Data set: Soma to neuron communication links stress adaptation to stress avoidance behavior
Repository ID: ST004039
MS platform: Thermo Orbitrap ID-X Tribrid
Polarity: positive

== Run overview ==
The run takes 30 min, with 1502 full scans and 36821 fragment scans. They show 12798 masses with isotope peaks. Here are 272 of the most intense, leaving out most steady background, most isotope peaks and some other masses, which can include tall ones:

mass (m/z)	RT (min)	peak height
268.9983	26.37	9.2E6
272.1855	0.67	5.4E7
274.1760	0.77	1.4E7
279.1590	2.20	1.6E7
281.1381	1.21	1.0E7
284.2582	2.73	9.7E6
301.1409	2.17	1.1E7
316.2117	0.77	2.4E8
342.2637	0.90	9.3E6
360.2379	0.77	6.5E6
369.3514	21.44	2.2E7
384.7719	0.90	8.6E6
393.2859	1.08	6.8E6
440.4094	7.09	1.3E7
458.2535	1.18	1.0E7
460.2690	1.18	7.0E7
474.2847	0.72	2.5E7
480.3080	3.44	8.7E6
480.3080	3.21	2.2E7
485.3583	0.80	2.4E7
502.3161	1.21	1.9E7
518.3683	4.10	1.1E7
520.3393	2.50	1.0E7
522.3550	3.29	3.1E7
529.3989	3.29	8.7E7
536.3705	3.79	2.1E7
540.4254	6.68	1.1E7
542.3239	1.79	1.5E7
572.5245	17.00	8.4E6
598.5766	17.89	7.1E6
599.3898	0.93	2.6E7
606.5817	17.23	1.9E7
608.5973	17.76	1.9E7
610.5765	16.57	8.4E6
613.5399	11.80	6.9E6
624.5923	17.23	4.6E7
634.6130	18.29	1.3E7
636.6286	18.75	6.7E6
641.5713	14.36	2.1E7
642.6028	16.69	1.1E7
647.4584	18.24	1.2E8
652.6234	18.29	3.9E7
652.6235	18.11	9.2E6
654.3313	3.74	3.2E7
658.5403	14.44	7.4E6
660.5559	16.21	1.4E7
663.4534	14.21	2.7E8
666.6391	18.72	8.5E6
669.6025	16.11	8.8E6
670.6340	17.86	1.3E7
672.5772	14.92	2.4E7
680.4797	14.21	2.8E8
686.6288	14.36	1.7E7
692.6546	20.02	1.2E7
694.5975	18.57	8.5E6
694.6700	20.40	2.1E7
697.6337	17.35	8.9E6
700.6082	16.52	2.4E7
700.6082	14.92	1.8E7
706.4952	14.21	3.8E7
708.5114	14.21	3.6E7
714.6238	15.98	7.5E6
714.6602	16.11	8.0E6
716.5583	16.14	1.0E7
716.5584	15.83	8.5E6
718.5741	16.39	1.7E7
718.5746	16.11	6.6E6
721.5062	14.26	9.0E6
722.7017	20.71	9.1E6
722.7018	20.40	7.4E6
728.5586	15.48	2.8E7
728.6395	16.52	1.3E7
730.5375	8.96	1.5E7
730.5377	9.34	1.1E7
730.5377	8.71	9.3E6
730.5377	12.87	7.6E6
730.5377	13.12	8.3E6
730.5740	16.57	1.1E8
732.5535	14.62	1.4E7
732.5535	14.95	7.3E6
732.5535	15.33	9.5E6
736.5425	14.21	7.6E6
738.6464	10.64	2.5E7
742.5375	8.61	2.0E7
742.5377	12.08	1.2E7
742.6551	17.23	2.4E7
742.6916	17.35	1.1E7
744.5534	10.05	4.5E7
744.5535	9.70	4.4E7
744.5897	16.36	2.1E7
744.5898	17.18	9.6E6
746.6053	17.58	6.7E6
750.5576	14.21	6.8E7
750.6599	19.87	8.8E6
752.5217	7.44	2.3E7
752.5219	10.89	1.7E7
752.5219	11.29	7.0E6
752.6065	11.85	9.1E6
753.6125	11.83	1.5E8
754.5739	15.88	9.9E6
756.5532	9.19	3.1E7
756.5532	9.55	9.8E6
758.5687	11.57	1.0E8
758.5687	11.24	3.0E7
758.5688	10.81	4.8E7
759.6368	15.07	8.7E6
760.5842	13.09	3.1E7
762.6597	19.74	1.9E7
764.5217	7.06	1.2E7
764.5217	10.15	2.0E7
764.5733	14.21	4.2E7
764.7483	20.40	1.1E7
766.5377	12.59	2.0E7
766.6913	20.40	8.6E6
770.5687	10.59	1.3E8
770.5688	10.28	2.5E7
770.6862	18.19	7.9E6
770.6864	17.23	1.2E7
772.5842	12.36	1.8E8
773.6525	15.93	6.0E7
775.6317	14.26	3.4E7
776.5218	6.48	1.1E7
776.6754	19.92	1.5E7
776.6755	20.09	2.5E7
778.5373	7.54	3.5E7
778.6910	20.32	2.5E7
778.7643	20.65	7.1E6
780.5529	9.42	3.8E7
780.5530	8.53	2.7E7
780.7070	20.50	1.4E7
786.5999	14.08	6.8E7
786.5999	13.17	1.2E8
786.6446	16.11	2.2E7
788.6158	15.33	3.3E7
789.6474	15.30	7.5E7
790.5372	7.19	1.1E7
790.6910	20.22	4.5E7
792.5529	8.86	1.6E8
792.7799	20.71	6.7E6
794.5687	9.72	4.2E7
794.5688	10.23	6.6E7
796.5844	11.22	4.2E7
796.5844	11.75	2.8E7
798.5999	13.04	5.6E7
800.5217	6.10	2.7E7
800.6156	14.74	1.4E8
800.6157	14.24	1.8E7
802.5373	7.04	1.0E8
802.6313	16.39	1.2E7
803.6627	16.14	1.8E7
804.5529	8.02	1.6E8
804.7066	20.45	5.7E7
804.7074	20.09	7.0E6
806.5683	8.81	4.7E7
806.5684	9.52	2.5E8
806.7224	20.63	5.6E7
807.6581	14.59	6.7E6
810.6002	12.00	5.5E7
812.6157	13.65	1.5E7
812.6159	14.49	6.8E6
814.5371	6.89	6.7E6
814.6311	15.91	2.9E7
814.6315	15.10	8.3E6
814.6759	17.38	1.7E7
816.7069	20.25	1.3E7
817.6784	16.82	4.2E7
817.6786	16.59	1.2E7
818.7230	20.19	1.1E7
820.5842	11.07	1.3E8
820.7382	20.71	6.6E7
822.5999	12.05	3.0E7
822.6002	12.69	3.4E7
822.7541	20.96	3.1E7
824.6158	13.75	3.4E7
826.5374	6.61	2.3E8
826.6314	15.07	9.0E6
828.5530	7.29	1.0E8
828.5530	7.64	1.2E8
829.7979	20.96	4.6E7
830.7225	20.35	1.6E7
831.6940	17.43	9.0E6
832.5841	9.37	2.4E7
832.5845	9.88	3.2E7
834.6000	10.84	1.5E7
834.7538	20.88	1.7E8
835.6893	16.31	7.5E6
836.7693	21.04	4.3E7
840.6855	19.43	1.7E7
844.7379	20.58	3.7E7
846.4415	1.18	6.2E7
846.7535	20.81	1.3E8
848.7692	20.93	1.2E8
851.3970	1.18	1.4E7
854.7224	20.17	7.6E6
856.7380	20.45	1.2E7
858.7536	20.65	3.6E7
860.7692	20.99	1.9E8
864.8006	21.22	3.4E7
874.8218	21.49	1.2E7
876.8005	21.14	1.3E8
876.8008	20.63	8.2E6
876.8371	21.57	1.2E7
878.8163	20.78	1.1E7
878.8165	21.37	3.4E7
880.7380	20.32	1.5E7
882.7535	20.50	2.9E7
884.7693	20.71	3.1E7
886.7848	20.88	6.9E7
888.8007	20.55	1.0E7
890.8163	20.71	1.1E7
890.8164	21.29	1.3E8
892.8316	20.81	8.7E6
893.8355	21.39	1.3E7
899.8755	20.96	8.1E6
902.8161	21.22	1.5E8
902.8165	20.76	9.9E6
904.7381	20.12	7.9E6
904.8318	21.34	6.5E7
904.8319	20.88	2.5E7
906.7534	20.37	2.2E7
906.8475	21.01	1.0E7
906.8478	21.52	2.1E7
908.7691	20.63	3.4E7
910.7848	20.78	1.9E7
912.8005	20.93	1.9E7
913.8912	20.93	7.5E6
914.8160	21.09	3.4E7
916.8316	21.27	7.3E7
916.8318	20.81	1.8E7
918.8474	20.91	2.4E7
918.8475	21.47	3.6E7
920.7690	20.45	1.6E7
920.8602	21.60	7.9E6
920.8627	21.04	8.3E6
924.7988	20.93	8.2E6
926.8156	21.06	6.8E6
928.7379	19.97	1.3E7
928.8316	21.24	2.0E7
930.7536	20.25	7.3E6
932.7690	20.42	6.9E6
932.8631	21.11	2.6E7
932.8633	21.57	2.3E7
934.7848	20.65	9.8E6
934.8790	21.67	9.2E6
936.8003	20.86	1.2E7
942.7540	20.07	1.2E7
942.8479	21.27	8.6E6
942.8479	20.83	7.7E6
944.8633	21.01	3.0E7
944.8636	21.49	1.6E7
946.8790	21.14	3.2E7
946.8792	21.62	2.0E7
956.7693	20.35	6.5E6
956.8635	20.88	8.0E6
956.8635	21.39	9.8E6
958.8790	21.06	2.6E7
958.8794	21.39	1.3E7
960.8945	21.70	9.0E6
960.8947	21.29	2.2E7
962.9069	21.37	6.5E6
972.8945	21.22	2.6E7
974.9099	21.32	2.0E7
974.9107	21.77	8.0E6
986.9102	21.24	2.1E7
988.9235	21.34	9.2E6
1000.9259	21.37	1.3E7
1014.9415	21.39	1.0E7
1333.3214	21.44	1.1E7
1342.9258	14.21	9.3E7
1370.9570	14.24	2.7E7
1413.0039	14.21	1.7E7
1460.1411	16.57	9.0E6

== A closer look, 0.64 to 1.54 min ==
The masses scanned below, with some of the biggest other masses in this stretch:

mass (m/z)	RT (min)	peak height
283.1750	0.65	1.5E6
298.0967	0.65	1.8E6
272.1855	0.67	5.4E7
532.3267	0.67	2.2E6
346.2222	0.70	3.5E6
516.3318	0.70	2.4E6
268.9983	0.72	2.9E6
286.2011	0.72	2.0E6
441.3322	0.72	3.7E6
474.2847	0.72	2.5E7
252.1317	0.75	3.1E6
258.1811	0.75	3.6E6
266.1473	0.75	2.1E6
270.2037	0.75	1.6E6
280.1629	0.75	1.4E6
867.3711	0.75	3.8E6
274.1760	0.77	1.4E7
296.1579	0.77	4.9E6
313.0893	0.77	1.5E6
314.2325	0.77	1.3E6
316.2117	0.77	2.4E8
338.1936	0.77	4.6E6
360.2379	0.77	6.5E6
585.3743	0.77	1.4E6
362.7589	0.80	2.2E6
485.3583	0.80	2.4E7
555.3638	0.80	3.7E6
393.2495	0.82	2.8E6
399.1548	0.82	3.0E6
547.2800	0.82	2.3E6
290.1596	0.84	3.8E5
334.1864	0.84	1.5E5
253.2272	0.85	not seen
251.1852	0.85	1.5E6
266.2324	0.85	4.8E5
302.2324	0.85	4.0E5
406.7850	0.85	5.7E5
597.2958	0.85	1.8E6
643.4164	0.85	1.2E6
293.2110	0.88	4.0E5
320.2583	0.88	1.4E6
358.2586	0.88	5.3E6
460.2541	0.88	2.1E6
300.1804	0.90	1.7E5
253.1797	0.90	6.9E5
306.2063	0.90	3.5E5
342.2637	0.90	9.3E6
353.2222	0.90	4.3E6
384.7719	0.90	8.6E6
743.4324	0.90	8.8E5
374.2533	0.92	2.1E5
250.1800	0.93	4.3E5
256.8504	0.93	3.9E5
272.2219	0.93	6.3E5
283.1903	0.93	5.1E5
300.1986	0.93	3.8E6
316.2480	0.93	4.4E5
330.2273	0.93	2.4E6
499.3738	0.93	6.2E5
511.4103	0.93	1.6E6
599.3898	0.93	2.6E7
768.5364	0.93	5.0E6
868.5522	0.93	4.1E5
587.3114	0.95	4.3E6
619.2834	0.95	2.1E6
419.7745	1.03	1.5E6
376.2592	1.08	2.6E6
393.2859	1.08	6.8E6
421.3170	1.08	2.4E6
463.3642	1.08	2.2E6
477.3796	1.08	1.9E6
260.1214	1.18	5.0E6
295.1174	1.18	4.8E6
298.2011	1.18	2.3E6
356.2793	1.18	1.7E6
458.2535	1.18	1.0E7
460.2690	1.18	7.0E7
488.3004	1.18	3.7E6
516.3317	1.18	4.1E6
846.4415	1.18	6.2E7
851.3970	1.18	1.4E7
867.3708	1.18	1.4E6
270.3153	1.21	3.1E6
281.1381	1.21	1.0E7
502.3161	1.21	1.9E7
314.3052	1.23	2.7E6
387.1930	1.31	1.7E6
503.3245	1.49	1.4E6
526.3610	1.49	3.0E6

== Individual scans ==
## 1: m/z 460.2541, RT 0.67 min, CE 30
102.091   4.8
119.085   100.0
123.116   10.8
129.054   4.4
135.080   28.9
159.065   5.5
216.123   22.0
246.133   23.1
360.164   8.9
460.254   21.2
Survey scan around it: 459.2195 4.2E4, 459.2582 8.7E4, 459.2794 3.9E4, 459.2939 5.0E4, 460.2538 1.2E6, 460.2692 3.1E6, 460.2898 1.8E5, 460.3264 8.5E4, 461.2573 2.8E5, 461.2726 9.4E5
Candidate ion formulas, none certain: C22H38NO9+, score 0.84. If right, neutral C22H34O9, [M+NH4]+. Under C22H38NO9+: assigned ions: 360.164 C16H26NO8+, 246.133 C11H20NO5+, 216.123 C10H18NO4+, 159.065 C7H11O4+, 135.080 C9H11O+, 129.054 C6H9O3+, 123.116 C9H15+, 119.085 C9H11+. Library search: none. The spectrum may be mixed.

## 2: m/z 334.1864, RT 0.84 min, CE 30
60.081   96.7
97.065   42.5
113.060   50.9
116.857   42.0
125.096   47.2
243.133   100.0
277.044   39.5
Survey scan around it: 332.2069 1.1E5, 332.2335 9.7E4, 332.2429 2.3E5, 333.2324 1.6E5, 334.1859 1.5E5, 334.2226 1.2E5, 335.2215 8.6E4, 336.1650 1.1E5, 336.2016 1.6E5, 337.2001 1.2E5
The ion is C15H28NO7+. A better scan would help confirm this. Confidence 0.95.
Fragment ions: 97.065 C6H9O+; 113.060 C6H9O2+; 125.096 C8H13O+

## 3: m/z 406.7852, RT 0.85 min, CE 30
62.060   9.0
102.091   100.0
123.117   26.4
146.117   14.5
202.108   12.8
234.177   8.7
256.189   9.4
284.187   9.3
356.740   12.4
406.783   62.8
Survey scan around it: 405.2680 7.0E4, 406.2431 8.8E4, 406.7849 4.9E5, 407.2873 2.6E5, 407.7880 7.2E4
Small ions: 146.117 C7H16NO2+, 123.117 C9H15+, 102.091 C5H12NO+, 62.060 C2H8NO+. No confident formula. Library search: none.

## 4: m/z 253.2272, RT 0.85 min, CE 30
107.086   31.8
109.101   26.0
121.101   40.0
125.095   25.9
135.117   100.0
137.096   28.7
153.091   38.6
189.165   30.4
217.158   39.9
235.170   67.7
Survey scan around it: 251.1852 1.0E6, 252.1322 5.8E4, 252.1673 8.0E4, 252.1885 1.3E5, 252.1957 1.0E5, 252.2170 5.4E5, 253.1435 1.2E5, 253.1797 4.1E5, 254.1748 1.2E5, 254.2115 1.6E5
Small ions: 137.096 C9H13O+, 135.117 C10H15+, 121.101 C9H13+, 109.101 C8H13+, 107.086 C8H11+. No confident formula. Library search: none.

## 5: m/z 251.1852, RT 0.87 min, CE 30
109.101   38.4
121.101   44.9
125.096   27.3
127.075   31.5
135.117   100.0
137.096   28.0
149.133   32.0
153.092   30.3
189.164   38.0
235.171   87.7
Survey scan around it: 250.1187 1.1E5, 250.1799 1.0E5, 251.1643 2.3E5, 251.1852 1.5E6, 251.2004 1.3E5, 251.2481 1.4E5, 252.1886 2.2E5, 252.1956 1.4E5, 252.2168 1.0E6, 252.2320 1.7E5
Tentative composition C12H27O5+. Confidence 0.68.
Fragment ions: 109.101 C8H13+; 121.101 C9H13+; 125.096 C8H13O+; 127.075 C7H11O2+; 135.117 C10H15+; 137.096 C9H13O+; 149.133 C11H17+; 153.092 C9H13O2+

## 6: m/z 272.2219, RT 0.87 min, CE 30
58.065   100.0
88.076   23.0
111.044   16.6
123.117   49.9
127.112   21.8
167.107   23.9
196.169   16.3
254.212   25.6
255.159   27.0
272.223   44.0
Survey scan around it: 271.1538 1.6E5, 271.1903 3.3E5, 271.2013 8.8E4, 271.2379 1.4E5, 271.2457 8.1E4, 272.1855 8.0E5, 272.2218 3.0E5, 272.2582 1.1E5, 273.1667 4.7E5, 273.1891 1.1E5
The ion is C15H30NO3+. Confidence 0.99.
Fragment ions: 58.065 C3H8N+; 88.076 C4H10NO+; 111.044 C6H7O2+; 123.117 C9H15+; 127.112 C8H15O+; 196.169 C12H22NO+ (C3H8O2 lost); 254.212 C15H28NO2+ (H2O lost); 272.223 C15H30NO3+ (precursor)

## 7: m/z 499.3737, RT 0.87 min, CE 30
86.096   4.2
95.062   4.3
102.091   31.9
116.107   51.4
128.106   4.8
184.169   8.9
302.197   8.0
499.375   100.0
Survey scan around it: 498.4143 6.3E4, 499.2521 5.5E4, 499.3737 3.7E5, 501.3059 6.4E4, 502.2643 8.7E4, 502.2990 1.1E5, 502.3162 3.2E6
C27H51N2O6+; most likely C27H50N2O6 as [M+H]+. No structure assigned. Confidence 0.94.
Fragment ions: 86.096 C5H12N+; 102.091 C5H12NO+; 116.107 C6H14NO+; 128.106 C7H14NO+; 184.169 C11H22NO+; 499.375 C27H51N2O6+ (precursor)

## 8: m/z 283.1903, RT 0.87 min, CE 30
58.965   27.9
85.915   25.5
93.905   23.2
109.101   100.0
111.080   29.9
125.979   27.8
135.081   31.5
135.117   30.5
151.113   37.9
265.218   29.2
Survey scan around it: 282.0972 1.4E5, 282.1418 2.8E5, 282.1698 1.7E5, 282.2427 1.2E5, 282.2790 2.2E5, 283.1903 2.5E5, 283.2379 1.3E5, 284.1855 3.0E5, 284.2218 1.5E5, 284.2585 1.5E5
The ion is C16H27O4+. A better scan would help confirm this. Confidence 0.95. The spectrum may be mixed.
Fragment ions: 109.101 C8H13+; 111.080 C7H11O+; 135.081 C9H11O+; 135.117 C10H15+

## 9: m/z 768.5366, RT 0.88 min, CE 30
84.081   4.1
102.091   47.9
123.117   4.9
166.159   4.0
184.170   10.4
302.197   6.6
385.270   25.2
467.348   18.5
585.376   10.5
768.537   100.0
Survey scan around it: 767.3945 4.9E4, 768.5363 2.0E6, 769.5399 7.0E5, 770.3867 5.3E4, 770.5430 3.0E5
Small ions: 166.159 C11H20N+, 123.117 C9H15+, 102.091 C5H12NO+, 84.081 C5H10N+. No confident formula. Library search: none.

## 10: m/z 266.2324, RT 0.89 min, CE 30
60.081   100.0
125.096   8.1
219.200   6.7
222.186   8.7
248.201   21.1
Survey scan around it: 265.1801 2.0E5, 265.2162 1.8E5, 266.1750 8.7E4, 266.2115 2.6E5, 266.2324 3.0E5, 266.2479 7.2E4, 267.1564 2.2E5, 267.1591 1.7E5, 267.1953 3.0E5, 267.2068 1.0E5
Small ions: 60.081 C3H10N+. No confident formula. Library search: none. The spectrum may be mixed.

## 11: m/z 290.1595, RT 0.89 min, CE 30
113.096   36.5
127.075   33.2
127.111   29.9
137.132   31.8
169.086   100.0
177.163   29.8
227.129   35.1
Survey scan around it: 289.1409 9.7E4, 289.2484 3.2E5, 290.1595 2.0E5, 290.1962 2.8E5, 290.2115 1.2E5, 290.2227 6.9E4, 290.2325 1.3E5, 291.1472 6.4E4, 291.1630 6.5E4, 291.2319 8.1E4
C13H24NO6+; most likely C13H20O6 as [M+NH4]+. No structure assigned. A better scan would help confirm this. Confidence 0.79. The spectrum may be mixed.
Fragment ions: 113.096 C7H13O+; 127.075 C7H11O2+; 127.111 C8H15O+; 137.132 C10H17+; 169.086 C9H13O3+

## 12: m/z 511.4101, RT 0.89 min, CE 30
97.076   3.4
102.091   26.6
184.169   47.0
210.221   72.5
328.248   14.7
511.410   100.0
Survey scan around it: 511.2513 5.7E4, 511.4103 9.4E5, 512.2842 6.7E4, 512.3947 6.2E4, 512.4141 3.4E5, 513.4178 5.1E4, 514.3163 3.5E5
Formula only (level 4): ion C29H55N2O5+; adduct uncertain.
Fragment ions: 97.076 C5H9N2+; 102.091 C5H12NO+; 184.169 C11H22NO+; 210.221 C14H28N+; 328.248 C18H34NO4+; 511.410 C29H55N2O5+ (precursor)

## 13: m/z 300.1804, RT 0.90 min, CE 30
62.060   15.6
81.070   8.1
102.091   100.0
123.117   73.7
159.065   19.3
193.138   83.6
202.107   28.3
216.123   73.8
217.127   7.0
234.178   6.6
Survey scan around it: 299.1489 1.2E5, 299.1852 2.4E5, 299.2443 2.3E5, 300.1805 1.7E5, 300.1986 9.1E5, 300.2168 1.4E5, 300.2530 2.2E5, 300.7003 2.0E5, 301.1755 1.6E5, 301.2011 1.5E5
The ion is C15H26NO5+. Confidence 0.98.
Fragment ions: 62.060 C2H8NO+; 81.070 C6H9+; 102.091 C5H12NO+; 123.117 C9H15+; 159.065 C7H11O4+; 202.107 C9H16NO4+ (C6H10O lost); 216.123 C10H18NO4+ (C5H8O lost)

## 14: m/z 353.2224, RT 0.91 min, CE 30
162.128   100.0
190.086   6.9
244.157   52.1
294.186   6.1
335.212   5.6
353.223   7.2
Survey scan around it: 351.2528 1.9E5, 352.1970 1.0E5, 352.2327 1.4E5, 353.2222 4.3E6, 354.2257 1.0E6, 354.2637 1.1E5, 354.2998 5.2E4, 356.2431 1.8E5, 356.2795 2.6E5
The ion is C22H29N2O2+. Confidence 1.00. Likely class: Oxazinanes.
Fragment ions: 162.128 C11H16N+; 190.086 C11H12NO2+; 244.157 C15H20N2O+•; 294.186 C20H24NO+ (C2H5NO lost); 335.212 C22H27N2O+ (H2O lost); 353.223 C22H29N2O2+ (precursor)

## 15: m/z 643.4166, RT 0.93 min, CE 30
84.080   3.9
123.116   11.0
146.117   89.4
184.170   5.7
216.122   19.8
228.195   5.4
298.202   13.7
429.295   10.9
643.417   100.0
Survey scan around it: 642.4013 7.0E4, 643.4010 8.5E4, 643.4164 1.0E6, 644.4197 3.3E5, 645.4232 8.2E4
Tentative composition C33H59N2O10+. Confidence 0.59.
Fragment ions: 84.080 C5H10N+; 123.116 C9H15+; 146.117 C7H16NO2+; 184.170 C11H22NO+; 216.122 C10H18NO4+; 228.195 C13H26NO2+; 429.295 C22H41N2O6+; 643.417 C33H59N2O10+ (precursor)

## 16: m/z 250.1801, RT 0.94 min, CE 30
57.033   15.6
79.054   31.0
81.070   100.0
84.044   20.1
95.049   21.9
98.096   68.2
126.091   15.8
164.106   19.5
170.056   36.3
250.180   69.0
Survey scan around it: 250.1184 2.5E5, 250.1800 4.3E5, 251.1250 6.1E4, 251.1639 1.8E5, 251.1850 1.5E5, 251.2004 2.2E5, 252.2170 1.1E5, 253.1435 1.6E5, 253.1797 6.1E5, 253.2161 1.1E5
C15H24NO2+; most likely C15H23NO2 as [M+H]+. No structure assigned. Confidence 0.97. Likely class: Phenol ethers.
Fragment ions: 57.033 C3H5O+; 79.054 C6H7+; 81.070 C6H9+; 84.044 C4H6NO+; 95.049 C6H7O+; 98.096 C6H12N+; 126.091 C7H12NO+; 164.106 C10H14NO+ (C5H10O lost); 250.180 C15H24NO2+ (precursor)

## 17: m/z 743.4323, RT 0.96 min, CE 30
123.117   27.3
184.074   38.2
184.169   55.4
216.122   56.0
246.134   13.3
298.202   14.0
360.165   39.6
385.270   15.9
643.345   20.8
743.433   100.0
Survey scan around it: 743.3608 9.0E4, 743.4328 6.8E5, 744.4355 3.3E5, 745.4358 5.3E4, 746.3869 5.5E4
Small ions: 123.117 C9H15+. No confident formula. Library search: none.

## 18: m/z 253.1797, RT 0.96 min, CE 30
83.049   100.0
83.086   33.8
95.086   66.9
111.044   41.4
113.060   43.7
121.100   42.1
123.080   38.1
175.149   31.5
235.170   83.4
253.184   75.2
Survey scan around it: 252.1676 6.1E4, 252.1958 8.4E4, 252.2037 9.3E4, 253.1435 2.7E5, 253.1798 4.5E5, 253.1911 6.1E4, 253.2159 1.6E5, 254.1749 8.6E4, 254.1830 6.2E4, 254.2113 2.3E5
Losses from the precursor: H2O to 235.170. Small ions: 123.080 C8H11O+, 113.060 C6H9O2+, 111.044 C6H7O2+, 95.086 C7H11+, 83.086 C6H11+, 83.049 C5H7O+. No confident formula. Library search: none. The spectrum may be mixed.

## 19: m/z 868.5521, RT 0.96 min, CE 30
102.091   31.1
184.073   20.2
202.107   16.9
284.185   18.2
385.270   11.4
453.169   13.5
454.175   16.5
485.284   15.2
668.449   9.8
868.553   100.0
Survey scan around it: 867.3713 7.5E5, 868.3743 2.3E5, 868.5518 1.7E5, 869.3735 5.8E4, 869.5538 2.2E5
Small ions: 102.091 C5H12NO+. No confident formula. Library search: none. The spectrum may be mixed.

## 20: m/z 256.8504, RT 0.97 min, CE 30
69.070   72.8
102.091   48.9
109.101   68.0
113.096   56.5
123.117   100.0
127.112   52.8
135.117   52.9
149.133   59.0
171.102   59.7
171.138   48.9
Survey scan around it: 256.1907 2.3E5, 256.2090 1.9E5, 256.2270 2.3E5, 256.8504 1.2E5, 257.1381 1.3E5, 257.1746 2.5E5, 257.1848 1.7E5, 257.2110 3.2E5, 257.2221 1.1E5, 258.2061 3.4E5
No confident formula. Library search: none. The spectrum may be mixed.

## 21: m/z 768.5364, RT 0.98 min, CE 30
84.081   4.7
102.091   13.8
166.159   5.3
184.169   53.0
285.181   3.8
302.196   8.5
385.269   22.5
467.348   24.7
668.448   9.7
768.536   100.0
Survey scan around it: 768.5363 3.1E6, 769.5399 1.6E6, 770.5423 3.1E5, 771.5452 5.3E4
Small ions: 166.159 C11H20N+, 102.091 C5H12NO+, 84.081 C5H10N+. No confident formula. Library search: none.

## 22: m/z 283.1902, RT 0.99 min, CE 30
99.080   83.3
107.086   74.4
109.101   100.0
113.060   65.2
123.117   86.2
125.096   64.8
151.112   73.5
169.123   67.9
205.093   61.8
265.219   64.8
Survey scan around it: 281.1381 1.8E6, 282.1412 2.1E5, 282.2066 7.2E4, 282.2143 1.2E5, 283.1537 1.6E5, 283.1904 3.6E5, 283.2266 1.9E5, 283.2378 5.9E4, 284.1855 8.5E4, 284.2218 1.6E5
Tentative composition C16H27O4+. Confidence 0.71. The spectrum may be mixed.
Chance of each structure for C16H26O4 [M+H]+: 0.28 10-(2-but-1-enoxyethenoxy)dec-9-enoic acid, CCC=COC=COC=CCCCCCCCC(=O)O; 0.05 CC(=O)OCC=C(C)CCC=C(C)C1OC(C)C(C)O1; 0.67 other
Fragment ions: 99.080 C6H11O+; 107.086 C8H11+; 109.101 C8H13+; 113.060 C6H9O2+; 123.117 C9H15+; 125.096 C8H13O+; 151.112 C10H15O+; 169.123 C10H17O2+

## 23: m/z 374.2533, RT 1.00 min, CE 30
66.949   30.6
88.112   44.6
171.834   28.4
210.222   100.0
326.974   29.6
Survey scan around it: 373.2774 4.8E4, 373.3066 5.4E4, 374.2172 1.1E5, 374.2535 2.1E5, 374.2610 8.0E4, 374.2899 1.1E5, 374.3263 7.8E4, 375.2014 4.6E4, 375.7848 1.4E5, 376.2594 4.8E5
Tentative composition C19H36NO6+. This ion alone may not settle the call. Confidence 0.52. The spectrum may be mixed.
Fragment ions: 88.112 C5H14N+; 210.222 C14H28N+

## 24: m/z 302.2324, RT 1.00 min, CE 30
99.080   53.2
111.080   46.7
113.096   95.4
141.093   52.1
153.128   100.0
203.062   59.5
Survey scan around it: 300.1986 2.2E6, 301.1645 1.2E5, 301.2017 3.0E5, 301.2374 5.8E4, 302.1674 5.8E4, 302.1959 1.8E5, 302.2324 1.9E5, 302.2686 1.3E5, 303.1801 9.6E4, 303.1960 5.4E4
Tentative composition C16H32NO4+. A better scan would help confirm this. Confidence 0.77. The spectrum may be mixed.
Fragment ions: 99.080 C6H11O+; 111.080 C7H11O+; 113.096 C7H13O+; 153.128 C10H17O+

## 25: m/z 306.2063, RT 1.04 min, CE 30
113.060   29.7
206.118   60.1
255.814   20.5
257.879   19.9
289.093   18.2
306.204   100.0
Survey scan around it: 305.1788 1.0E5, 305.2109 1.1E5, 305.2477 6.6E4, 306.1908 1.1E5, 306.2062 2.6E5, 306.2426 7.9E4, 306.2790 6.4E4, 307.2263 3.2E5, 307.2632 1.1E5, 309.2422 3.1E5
The ion is C18H28NO3+. Confidence 0.90.
Fragment ions: 113.060 C6H9O2+; 206.118 C12H16NO2+; 306.204 C18H28NO3+ (precursor)

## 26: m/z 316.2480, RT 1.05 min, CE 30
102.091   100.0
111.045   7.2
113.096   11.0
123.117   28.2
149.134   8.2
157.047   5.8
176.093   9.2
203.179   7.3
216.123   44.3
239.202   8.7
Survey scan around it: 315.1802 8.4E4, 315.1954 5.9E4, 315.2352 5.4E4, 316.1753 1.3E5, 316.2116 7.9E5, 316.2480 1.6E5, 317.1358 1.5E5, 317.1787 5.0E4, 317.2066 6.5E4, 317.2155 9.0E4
Tentative composition C17H34NO4+. Confidence 0.87. The spectrum may be mixed.
Fragment ions: 102.091 C5H12NO+; 111.045 C6H7O2+; 113.096 C7H13O+; 123.117 C9H15+; 203.179 C15H23+; 216.123 C10H18NO4+

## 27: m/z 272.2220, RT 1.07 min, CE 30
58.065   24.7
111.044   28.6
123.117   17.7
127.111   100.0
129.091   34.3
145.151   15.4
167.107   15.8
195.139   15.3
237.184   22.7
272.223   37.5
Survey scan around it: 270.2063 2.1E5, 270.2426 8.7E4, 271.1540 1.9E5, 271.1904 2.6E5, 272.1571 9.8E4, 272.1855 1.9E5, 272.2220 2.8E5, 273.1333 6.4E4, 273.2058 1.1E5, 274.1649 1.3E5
The ion is C15H30NO3+. Confidence 1.00.
Fragment ions: 111.044 C6H7O2+; 123.117 C9H15+; 127.111 C8H15O+; 129.091 C7H13O2+; 237.184 C15H25O2+ (H2O + NH3 lost); 272.223 C15H30NO3+ (precursor)

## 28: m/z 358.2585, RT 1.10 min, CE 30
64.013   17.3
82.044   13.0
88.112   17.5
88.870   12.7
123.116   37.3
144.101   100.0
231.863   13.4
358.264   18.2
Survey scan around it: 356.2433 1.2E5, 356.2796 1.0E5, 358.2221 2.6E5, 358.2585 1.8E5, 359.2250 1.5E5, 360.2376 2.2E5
Tentative composition C19H36NO5+. Confidence 0.66. The spectrum may be mixed.
Fragment ions: 88.112 C5H14N+; 123.116 C9H15+; 144.101 C7H14NO2+

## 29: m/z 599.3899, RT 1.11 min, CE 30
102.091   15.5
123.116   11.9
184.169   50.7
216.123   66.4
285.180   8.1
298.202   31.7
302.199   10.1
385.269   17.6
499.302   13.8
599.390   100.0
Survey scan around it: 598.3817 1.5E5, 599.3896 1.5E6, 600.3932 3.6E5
Small ions: 123.116 C9H15+, 102.091 C5H12NO+. No confident formula. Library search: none.

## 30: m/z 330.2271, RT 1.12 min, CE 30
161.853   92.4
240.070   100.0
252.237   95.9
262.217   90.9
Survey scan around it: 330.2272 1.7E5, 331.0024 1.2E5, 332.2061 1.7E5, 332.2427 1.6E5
Tentative composition C17H32NO5+. A better scan would help confirm this. Some main peaks are unassigned, so the spectrum may be mixed.

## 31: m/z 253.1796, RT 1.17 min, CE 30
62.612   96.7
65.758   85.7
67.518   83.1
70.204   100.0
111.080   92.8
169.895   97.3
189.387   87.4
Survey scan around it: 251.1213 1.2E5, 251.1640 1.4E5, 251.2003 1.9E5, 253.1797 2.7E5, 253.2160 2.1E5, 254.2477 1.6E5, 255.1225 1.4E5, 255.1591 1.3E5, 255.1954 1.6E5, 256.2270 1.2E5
The ion is C15H25O3+. A better scan would help confirm this. Some main peaks are unassigned, so the spectrum may be mixed.

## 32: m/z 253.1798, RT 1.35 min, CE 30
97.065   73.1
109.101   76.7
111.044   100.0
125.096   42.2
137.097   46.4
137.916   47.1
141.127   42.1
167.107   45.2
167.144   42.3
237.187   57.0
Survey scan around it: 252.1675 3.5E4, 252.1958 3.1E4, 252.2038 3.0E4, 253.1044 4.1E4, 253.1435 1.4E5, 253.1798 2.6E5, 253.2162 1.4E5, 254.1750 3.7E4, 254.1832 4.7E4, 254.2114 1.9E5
The ion is C15H25O3+. Confidence 0.91.
Fragment ions: 97.065 C6H9O+; 109.101 C8H13+; 111.044 C6H7O2+; 125.096 C8H13O+; 137.097 C9H13O+; 141.127 C9H17O+; 167.107 C10H15O2+ (C5H10O lost); 167.144 C11H19O+ (C4H6O2 lost)

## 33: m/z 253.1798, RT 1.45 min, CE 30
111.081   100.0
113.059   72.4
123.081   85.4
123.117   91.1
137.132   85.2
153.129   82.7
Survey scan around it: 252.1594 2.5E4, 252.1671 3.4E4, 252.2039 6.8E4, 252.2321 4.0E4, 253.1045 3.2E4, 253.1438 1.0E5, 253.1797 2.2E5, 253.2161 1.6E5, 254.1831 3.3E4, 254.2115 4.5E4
The ion is C15H25O3+. Confidence 0.95.
Chance of each structure: 0.39 2-Hydroxyisodavanone D, C=CC1(C)CCC(C(C)C(=O)C=CC(C)(C)O)O1 as [M+H]+; 0.07 C=CC1(C)CCC(C(C)C2(O)CC(C(C)C)OO2)O1 as [M+H-H2O]+; 0.04 C=CC1(C)CCC(C(C)C(=O)CC(O)C(=C)C)O1 as [M+H]+; 0.50 other
Fragment ions: 111.081 C7H11O+; 113.059 C6H9O2+; 123.081 C8H11O+; 123.117 C9H15+; 137.132 C10H17+

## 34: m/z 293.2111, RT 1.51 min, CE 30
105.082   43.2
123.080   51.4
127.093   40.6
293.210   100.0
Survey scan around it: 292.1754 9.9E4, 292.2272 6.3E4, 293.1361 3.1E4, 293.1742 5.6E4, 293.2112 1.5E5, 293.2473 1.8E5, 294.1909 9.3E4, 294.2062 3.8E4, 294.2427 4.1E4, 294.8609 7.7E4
Tentative composition C18H29O3+. A better scan would help confirm this. The spectrum may be mixed.

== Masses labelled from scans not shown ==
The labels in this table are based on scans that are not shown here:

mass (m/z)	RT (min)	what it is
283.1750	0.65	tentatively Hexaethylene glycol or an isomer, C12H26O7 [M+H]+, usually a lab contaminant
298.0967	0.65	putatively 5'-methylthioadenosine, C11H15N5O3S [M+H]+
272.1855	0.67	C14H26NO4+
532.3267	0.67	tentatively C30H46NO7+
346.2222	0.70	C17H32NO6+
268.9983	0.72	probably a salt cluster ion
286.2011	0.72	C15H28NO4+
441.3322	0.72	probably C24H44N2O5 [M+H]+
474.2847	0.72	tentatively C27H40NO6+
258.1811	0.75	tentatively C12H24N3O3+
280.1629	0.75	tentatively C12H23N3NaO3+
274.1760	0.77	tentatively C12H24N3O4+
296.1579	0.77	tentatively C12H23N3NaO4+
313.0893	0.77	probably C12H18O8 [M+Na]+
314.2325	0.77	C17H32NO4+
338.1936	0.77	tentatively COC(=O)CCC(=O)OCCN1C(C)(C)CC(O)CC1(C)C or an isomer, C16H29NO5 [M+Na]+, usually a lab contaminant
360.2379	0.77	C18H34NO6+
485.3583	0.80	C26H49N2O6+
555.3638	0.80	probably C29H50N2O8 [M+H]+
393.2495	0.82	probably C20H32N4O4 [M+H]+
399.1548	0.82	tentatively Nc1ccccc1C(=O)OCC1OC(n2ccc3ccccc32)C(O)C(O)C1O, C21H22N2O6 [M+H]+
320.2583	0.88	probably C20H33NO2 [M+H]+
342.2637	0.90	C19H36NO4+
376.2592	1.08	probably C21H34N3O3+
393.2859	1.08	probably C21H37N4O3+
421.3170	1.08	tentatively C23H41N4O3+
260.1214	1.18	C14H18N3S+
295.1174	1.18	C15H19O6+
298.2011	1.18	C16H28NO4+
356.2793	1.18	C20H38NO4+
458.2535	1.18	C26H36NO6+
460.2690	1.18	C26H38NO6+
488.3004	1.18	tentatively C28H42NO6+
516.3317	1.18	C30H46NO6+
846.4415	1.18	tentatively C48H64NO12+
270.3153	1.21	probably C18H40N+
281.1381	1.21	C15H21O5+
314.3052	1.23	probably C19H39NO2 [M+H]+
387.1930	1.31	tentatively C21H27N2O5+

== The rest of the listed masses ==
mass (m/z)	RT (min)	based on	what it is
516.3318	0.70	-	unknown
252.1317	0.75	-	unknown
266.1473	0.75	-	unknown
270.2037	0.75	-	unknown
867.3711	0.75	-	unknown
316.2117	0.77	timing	probably [M+H]+ of the molecule that gives 338.1936 (tentatively COC(=O)CCC(=O)OCCN1C(C)(C)CC(O)CC1(C)C or an isomer), usually a lab contaminant
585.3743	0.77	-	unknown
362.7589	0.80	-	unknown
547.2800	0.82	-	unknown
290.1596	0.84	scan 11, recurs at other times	probably C13H20O6 [M+NH4]+ (the spectrum may be mixed) (perhaps background, or a peak's tail)
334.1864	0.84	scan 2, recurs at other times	probably C15H28NO7+ (perhaps background, or a peak's tail)
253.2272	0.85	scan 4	unknown
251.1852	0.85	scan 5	tentatively C12H27O5+
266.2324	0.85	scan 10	unknown
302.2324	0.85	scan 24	tentatively C16H32NO4+ (the spectrum may be mixed)
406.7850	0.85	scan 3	unknown
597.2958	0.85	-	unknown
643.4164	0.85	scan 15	tentatively C33H59N2O10+
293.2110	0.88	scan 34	tentatively C18H29O3+ (the spectrum may be mixed)
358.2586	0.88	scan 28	tentatively C19H36NO5+ (the spectrum may be mixed)
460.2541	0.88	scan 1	unknown
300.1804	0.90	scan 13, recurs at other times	C15H26NO5+ (perhaps background, or a peak's tail)
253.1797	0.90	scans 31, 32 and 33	probably C15H25O3+ (the spectrum may be mixed)
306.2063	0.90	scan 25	C18H28NO3+
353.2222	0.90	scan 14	C22H29N2O2+
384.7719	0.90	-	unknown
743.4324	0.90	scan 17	unknown
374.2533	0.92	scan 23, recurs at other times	tentatively C19H36NO6+ (the spectrum may be mixed) (perhaps background, or a peak's tail)
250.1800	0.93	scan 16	probably C15H23NO2 [M+H]+
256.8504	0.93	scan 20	unknown
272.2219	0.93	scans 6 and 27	C15H30NO3+
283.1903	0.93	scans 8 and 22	probably C16H27O4+ (the spectrum may be mixed)
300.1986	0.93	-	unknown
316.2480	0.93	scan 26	tentatively C17H34NO4+ (the spectrum may be mixed)
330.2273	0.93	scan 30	tentatively C17H32NO5+ (the spectrum may be mixed)
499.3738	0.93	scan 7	probably C27H50N2O6 [M+H]+
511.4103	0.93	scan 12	C29H55N2O5+
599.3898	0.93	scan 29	unknown
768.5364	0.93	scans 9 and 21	unknown
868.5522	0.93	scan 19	unknown
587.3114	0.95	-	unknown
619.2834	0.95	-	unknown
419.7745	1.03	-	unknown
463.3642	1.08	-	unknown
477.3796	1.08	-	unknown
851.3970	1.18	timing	probably [M+Na]+ of the molecule that gives 846.4415 (tentatively C48H60O12)
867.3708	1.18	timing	probably [M+K]+ of the molecule that gives 846.4415 (tentatively C48H60O12)
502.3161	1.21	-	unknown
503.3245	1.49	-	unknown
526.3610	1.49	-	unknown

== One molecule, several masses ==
- At 0.77 min, 2 masses probably come from one molecule, tentatively COC(=O)CCC(=O)OCCN1C(C)(C)CC(O)CC1(C)C or an isomer (C16H29NO5), usually a lab contaminant: 338.1936 [M+Na]+ and 316.2117 [M+H]+.
- At 1.18 min, 3 masses probably come from one molecule, C48H60O12: 846.4415 [M+NH4]+, 851.3970 [M+Na]+ and 867.3708 [M+K]+.